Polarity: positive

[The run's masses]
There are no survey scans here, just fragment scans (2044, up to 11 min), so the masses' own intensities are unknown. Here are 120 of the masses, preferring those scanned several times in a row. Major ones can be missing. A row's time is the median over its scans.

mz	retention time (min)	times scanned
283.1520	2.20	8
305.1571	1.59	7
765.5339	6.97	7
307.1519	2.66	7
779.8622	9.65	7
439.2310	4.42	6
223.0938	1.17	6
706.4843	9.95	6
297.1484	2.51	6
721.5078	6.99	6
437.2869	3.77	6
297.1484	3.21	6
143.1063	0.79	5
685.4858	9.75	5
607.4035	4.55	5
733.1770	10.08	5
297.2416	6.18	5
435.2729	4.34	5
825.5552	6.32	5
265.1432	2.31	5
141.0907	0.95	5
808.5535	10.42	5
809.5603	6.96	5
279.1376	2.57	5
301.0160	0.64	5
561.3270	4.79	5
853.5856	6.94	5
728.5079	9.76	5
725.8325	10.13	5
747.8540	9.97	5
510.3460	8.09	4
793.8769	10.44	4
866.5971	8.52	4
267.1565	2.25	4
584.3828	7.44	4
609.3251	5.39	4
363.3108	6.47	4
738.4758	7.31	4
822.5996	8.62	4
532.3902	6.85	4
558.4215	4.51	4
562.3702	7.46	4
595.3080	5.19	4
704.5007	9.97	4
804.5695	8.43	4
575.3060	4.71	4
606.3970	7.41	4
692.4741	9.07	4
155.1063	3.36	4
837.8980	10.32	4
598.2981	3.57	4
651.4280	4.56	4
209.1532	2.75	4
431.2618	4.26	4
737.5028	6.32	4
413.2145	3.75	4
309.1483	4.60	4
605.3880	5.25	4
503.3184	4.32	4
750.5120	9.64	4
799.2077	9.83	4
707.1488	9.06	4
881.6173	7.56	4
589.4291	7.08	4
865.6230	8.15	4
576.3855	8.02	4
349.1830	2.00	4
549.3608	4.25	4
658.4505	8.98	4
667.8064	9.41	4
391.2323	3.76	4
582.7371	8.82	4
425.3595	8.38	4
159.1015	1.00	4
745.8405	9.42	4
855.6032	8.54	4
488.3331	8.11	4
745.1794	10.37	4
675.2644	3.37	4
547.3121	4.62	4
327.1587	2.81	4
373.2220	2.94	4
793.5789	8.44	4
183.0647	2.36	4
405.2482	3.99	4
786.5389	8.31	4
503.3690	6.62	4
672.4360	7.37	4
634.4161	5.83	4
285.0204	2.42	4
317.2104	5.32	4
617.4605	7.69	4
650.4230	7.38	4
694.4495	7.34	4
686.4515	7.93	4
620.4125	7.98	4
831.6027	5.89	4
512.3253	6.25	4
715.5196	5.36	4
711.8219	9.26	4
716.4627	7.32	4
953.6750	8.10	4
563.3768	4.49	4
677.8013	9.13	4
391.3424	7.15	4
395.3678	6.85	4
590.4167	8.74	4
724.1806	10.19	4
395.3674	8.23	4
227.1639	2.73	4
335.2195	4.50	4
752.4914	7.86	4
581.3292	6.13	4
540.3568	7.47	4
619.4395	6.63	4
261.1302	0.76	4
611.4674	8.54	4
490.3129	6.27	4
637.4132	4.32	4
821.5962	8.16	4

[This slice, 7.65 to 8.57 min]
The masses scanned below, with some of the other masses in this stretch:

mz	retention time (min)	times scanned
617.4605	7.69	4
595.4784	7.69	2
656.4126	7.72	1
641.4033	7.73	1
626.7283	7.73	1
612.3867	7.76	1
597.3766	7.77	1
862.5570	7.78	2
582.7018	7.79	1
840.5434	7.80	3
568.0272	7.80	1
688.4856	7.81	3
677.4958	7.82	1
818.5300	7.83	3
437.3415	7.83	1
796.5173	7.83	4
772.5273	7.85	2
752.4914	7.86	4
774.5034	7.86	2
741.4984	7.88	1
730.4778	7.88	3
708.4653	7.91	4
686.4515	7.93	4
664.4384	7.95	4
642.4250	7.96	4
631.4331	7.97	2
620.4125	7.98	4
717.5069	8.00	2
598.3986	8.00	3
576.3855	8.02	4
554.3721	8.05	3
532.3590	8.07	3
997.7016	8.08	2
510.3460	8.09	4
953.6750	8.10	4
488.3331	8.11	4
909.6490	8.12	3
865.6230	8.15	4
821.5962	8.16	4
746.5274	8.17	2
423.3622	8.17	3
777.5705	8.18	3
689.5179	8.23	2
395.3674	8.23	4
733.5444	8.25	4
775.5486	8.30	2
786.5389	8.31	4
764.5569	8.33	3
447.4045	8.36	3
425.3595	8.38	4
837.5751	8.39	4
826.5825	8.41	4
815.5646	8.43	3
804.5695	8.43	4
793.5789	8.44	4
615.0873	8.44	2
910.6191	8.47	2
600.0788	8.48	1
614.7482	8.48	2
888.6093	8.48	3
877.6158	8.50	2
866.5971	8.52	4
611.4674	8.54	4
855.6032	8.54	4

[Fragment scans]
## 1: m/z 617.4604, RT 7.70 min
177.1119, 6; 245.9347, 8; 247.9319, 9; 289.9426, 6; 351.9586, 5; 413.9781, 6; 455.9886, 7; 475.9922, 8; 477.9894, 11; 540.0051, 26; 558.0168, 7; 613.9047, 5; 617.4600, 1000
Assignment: Tentative composition C32H66NaO9+. This ion alone may not settle the call.

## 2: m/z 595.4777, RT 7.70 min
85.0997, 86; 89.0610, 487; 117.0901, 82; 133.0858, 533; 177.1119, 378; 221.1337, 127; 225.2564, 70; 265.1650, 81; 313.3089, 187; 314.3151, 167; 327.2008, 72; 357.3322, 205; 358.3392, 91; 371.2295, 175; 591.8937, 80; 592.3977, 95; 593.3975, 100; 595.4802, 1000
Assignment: Ion C32H67O9+, likely [M+H]+ of C32H66O9; structure open.

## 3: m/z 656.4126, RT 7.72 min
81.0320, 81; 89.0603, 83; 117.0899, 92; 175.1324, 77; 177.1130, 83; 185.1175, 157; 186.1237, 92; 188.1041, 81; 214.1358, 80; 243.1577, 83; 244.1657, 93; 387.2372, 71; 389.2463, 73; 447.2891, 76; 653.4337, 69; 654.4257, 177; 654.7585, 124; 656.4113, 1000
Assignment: Fragments with one fitting formula: 89.0603 C4H9O2+. Often a marker: 89.0603 (polyethylene glycol unit); isomers are possible.

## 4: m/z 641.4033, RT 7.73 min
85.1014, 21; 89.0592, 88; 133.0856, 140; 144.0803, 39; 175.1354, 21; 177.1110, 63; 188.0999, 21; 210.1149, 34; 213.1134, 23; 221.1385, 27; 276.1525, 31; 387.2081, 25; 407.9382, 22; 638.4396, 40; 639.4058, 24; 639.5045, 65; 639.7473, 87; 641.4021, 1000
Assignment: Tentative composition C36H58NaO8+. A better scan would help confirm this.

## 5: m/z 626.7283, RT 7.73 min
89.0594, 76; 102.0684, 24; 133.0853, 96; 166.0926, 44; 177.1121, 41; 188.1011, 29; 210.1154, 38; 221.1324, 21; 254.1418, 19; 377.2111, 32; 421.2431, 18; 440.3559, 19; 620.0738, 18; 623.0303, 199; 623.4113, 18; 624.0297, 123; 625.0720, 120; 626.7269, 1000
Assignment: Fragments with one fitting formula: 89.0594 C4H9O2+. Often a marker: 89.0594 (polyethylene glycol unit); isomers are possible.

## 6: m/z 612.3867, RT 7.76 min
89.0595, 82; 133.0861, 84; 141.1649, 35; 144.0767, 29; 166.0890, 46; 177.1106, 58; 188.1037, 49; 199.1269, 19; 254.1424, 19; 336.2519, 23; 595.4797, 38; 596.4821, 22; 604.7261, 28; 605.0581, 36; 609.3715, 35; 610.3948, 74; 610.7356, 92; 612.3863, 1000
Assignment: Fragments with one fitting formula: 144.0767 C5H10N3O2+, 133.0861 C6H13O3+, 89.0595 C4H9O2+. Often a marker: 133.0861 (polyethylene glycol unit), 89.0595 (polyethylene glycol unit); isomers are possible.

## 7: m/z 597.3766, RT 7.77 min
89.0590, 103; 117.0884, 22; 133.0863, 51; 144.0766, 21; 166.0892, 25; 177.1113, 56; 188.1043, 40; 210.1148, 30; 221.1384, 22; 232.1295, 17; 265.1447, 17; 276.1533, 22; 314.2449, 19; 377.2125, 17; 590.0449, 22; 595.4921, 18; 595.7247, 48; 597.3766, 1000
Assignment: Fragments with one fitting formula: 144.0766 C5H10N3O2+, 133.0863 C6H13O3+, 89.0590 C4H9O2+. Often a marker: 133.0863 (polyethylene glycol unit), 89.0590 (polyethylene glycol unit); isomers are possible.

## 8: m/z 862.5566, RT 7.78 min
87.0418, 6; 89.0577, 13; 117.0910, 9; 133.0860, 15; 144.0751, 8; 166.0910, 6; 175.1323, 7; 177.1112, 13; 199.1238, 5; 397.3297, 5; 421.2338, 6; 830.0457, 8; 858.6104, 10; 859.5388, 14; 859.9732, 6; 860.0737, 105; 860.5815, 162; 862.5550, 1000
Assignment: Fragments with one fitting formula: 133.0860 C6H13O3+, 117.0910 C6H13O2+.

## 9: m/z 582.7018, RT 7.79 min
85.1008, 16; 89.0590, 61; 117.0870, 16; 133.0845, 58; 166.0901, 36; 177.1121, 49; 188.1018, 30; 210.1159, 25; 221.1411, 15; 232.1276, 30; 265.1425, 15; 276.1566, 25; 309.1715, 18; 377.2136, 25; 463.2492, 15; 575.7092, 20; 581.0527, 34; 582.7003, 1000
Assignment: Fragments with one fitting formula: 89.0590 C4H9O2+, 85.1008 C6H13+. Often a marker: 89.0590 (polyethylene glycol unit); isomers are possible.

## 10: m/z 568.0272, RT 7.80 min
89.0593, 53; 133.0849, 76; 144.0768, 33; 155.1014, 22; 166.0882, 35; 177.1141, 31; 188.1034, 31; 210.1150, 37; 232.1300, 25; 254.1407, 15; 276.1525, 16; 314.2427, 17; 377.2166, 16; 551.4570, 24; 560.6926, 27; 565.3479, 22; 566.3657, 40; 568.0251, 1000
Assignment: Fragments with one fitting formula: 89.0593 C4H9O2+. Often a marker: 89.0593 (polyethylene glycol unit); isomers are possible.

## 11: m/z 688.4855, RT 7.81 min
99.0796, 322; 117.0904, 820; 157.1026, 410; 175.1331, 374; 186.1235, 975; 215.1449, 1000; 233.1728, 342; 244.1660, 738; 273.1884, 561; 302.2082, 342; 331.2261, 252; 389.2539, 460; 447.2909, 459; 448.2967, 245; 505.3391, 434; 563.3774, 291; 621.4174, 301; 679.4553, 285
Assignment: Not annotated.

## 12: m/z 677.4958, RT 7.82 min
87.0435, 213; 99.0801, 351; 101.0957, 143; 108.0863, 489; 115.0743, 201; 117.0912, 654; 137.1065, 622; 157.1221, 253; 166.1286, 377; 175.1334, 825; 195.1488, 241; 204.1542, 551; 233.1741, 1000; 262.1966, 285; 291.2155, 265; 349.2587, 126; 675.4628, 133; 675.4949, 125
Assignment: Fragments with one fitting formula: 157.1221 C9H17O2+, 137.1065 C8H13N2+, 117.0912 C6H13O2+, 99.0801 C6H11O+, 87.0435 C4H7O2+.

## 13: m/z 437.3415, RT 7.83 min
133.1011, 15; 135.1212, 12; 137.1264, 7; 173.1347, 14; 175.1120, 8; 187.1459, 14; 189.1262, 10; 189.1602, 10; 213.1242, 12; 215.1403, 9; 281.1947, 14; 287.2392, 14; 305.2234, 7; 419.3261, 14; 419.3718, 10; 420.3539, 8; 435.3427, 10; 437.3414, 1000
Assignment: Ion formula C30H45O2+; adduct and structure open.

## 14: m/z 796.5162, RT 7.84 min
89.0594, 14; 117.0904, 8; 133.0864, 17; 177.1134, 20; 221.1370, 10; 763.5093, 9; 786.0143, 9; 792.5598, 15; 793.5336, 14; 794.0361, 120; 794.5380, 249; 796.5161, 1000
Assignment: Fragments with one fitting formula: 133.0864 C6H13O3+, 89.0594 C4H9O2+.

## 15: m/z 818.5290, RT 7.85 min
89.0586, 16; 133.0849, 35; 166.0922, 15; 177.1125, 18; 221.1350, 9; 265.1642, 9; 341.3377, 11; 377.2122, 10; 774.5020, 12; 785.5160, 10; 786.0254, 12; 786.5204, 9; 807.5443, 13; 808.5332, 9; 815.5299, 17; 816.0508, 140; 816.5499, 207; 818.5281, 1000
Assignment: Tentative composition C46H77NO9P+. A better scan would help confirm this.

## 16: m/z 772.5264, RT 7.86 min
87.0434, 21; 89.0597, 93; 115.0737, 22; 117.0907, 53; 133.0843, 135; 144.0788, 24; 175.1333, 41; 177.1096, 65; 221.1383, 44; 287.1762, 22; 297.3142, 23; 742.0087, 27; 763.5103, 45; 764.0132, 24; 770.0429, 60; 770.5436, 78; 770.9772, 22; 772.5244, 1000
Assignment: Fragments with one fitting formula: 117.0907 C6H13O2+, 89.0597 C4H9O2+, 87.0434 C4H7O2+. Often a marker: 89.0597 (polyethylene glycol unit); isomers are possible.

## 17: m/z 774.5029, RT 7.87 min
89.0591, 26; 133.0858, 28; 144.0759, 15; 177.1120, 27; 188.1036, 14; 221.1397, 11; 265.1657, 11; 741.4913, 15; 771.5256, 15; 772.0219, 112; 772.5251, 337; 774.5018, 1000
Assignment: Fragments with one fitting formula: 133.0858 C6H13O3+, 89.0591 C4H9O2+.

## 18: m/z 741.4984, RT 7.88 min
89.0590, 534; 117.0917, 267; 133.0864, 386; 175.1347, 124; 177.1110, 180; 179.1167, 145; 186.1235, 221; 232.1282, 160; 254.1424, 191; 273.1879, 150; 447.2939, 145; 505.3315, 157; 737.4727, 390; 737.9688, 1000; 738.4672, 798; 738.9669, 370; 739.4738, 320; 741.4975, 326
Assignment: Fragments with one fitting formula: 133.0864 C6H13O3+, 89.0590 C4H9O2+. Often a marker: 133.0864 (polyethylene glycol unit), 89.0590 (polyethylene glycol unit); isomers are possible.

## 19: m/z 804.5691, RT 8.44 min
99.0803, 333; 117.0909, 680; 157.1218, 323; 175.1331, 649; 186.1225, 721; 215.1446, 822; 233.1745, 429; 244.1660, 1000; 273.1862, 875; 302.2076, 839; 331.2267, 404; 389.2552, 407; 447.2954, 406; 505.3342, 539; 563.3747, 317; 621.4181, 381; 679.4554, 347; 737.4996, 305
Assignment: Fragments with one fitting formula: 117.0909 C6H13O2+, 99.0803 C6H11O+.

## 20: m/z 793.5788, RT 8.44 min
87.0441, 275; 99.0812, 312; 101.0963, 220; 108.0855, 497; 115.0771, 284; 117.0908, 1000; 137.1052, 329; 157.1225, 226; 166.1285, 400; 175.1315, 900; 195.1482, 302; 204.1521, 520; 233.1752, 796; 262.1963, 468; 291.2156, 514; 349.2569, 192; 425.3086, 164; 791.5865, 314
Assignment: Fragments with one fitting formula: 157.1225 C9H17O2+, 117.0908 C6H13O2+, 101.0963 C6H13O+, 87.0441 C4H7O2+.

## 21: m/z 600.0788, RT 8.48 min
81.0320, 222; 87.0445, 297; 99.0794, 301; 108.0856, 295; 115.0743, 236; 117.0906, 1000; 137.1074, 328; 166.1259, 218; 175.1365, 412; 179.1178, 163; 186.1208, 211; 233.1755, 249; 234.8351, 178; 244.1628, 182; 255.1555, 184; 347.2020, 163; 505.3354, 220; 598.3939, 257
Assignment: Fragments with one fitting formula: 137.1074 C8H13N2+, 87.0445 C4H7O2+.

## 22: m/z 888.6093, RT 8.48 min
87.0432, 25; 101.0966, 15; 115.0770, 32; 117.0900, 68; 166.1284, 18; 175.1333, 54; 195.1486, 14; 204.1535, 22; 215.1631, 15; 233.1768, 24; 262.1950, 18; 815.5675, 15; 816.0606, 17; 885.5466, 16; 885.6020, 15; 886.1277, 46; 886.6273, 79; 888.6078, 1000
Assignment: Fragments with one fitting formula: 101.0966 C6H13O+, 87.0432 C4H7O2+.

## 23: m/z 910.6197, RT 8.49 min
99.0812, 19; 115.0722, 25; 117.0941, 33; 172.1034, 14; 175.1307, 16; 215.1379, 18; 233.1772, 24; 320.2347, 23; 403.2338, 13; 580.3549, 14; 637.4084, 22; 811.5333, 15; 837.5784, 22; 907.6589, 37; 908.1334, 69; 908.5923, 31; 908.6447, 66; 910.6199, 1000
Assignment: Unknown.

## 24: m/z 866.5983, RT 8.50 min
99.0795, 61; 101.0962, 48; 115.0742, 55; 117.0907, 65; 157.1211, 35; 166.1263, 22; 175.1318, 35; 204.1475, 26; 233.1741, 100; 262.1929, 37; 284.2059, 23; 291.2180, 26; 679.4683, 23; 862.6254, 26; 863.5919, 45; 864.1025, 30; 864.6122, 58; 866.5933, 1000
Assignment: Fragments with one fitting formula: 117.0907 C6H13O2+, 101.0962 C6H13O+.

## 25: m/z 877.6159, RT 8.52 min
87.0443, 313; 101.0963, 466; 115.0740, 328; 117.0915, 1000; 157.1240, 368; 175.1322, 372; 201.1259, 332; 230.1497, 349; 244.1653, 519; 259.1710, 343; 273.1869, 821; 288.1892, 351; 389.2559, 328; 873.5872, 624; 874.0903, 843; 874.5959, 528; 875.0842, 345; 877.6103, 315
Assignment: Fragments with one fitting formula: 117.0915 C6H13O2+, 101.0963 C6H13O+, 87.0443 C4H7O2+.

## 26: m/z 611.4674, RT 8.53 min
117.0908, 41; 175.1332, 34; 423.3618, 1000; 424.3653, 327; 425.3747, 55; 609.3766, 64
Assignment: Ion C39H63O5+, likely [M+H]+ of C39H62O5; structure open. Class: Prenol lipids.
Assigned peaks: 117.0908: C6H13O2+; 423.3618: C30H47O+ (loss of C9H16O4)

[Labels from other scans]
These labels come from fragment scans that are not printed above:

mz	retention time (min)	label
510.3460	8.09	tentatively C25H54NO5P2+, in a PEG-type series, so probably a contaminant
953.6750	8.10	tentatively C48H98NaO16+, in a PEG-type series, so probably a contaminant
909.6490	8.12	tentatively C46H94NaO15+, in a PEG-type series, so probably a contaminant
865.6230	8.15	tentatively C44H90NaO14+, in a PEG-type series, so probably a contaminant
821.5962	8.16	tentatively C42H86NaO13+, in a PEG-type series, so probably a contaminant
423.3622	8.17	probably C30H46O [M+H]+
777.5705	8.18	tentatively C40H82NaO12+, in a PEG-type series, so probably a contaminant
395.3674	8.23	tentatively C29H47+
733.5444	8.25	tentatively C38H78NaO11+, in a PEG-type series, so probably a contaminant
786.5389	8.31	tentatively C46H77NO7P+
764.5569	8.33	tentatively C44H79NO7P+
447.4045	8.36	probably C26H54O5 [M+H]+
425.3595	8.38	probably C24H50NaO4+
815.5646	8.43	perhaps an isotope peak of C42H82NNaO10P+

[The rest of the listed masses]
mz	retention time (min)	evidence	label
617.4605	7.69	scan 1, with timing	probably [M+Na]+ of the molecule that gives 595.4784 (C32H66O9)
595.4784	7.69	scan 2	probably C32H66O9 [M+H]+
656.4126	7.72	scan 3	unassigned
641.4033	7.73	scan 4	tentatively C36H58NaO8+, in a PEG-type series, so probably a contaminant
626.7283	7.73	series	probably an ethoxylated polymer, in a series with steps of C2H4O
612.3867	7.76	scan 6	unassigned
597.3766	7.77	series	probably an ethoxylated polymer, in a series with steps of C2H4O
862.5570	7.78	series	probably an ethoxylated polymer, in a series with steps of C2H4O
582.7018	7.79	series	probably an ethoxylated polymer, in a series with steps of C2H4O
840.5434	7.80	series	probably an ethoxylated polymer, in a series with steps of C2H4O
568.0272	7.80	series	probably an ethoxylated polymer, in a series with steps of C2H4O
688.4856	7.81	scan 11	unassigned
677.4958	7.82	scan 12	unassigned
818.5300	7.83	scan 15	tentatively C46H77NO9P+, in a PEG-type series, so probably a contaminant
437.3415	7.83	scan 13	probably C30H45O2+
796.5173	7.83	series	probably an ethoxylated polymer, in a series with steps of C2H4O
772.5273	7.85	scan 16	unassigned
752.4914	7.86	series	probably an ethoxylated polymer, in a series with steps of C2H4O
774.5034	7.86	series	probably an ethoxylated polymer, in a series with steps of C2H4O
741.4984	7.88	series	probably an ethoxylated polymer, in a series with steps of C2H4O
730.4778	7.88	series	probably an ethoxylated polymer, in a series with steps of C2H4O
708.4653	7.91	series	probably an ethoxylated polymer, in a series with steps of C2H4O
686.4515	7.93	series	probably an ethoxylated polymer, in a series with steps of C2H4O
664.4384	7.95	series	probably an ethoxylated polymer, in a series with steps of C2H4O
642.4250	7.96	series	probably an ethoxylated polymer, in a series with steps of C2H4O
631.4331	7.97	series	probably an ethoxylated polymer, in a series with steps of C2H4O
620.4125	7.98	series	probably an ethoxylated polymer, in a series with steps of C2H4O
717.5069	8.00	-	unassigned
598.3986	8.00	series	probably an ethoxylated polymer, in a series with steps of C2H4O
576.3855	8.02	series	probably an ethoxylated polymer, in a series with steps of C2H4O
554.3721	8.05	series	probably an ethoxylated polymer, in a series with steps of C2H4O
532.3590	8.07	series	probably an ethoxylated polymer, in a series with steps of C2H4O
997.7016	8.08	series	probably an ethoxylated polymer, in a series with steps of C2H4O
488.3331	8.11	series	probably an ethoxylated polymer, in a series with steps of C2H4O
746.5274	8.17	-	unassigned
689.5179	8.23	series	probably an ethoxylated polymer, in a series with steps of C2H4O
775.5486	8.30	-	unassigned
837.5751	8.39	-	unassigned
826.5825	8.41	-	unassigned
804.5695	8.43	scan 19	unassigned
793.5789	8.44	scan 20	unassigned
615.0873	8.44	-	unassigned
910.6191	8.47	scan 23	unassigned
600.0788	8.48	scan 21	unassigned
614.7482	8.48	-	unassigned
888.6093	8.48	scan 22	unassigned
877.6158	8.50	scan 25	unassigned
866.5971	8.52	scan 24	unassigned
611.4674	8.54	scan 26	probably C39H62O5 [M+H]+
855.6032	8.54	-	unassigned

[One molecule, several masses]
- At 7.69 min, 2 masses probably come from one molecule, C32H66O9: 595.4784 [M+H]+ and 617.4605 [M+Na]+.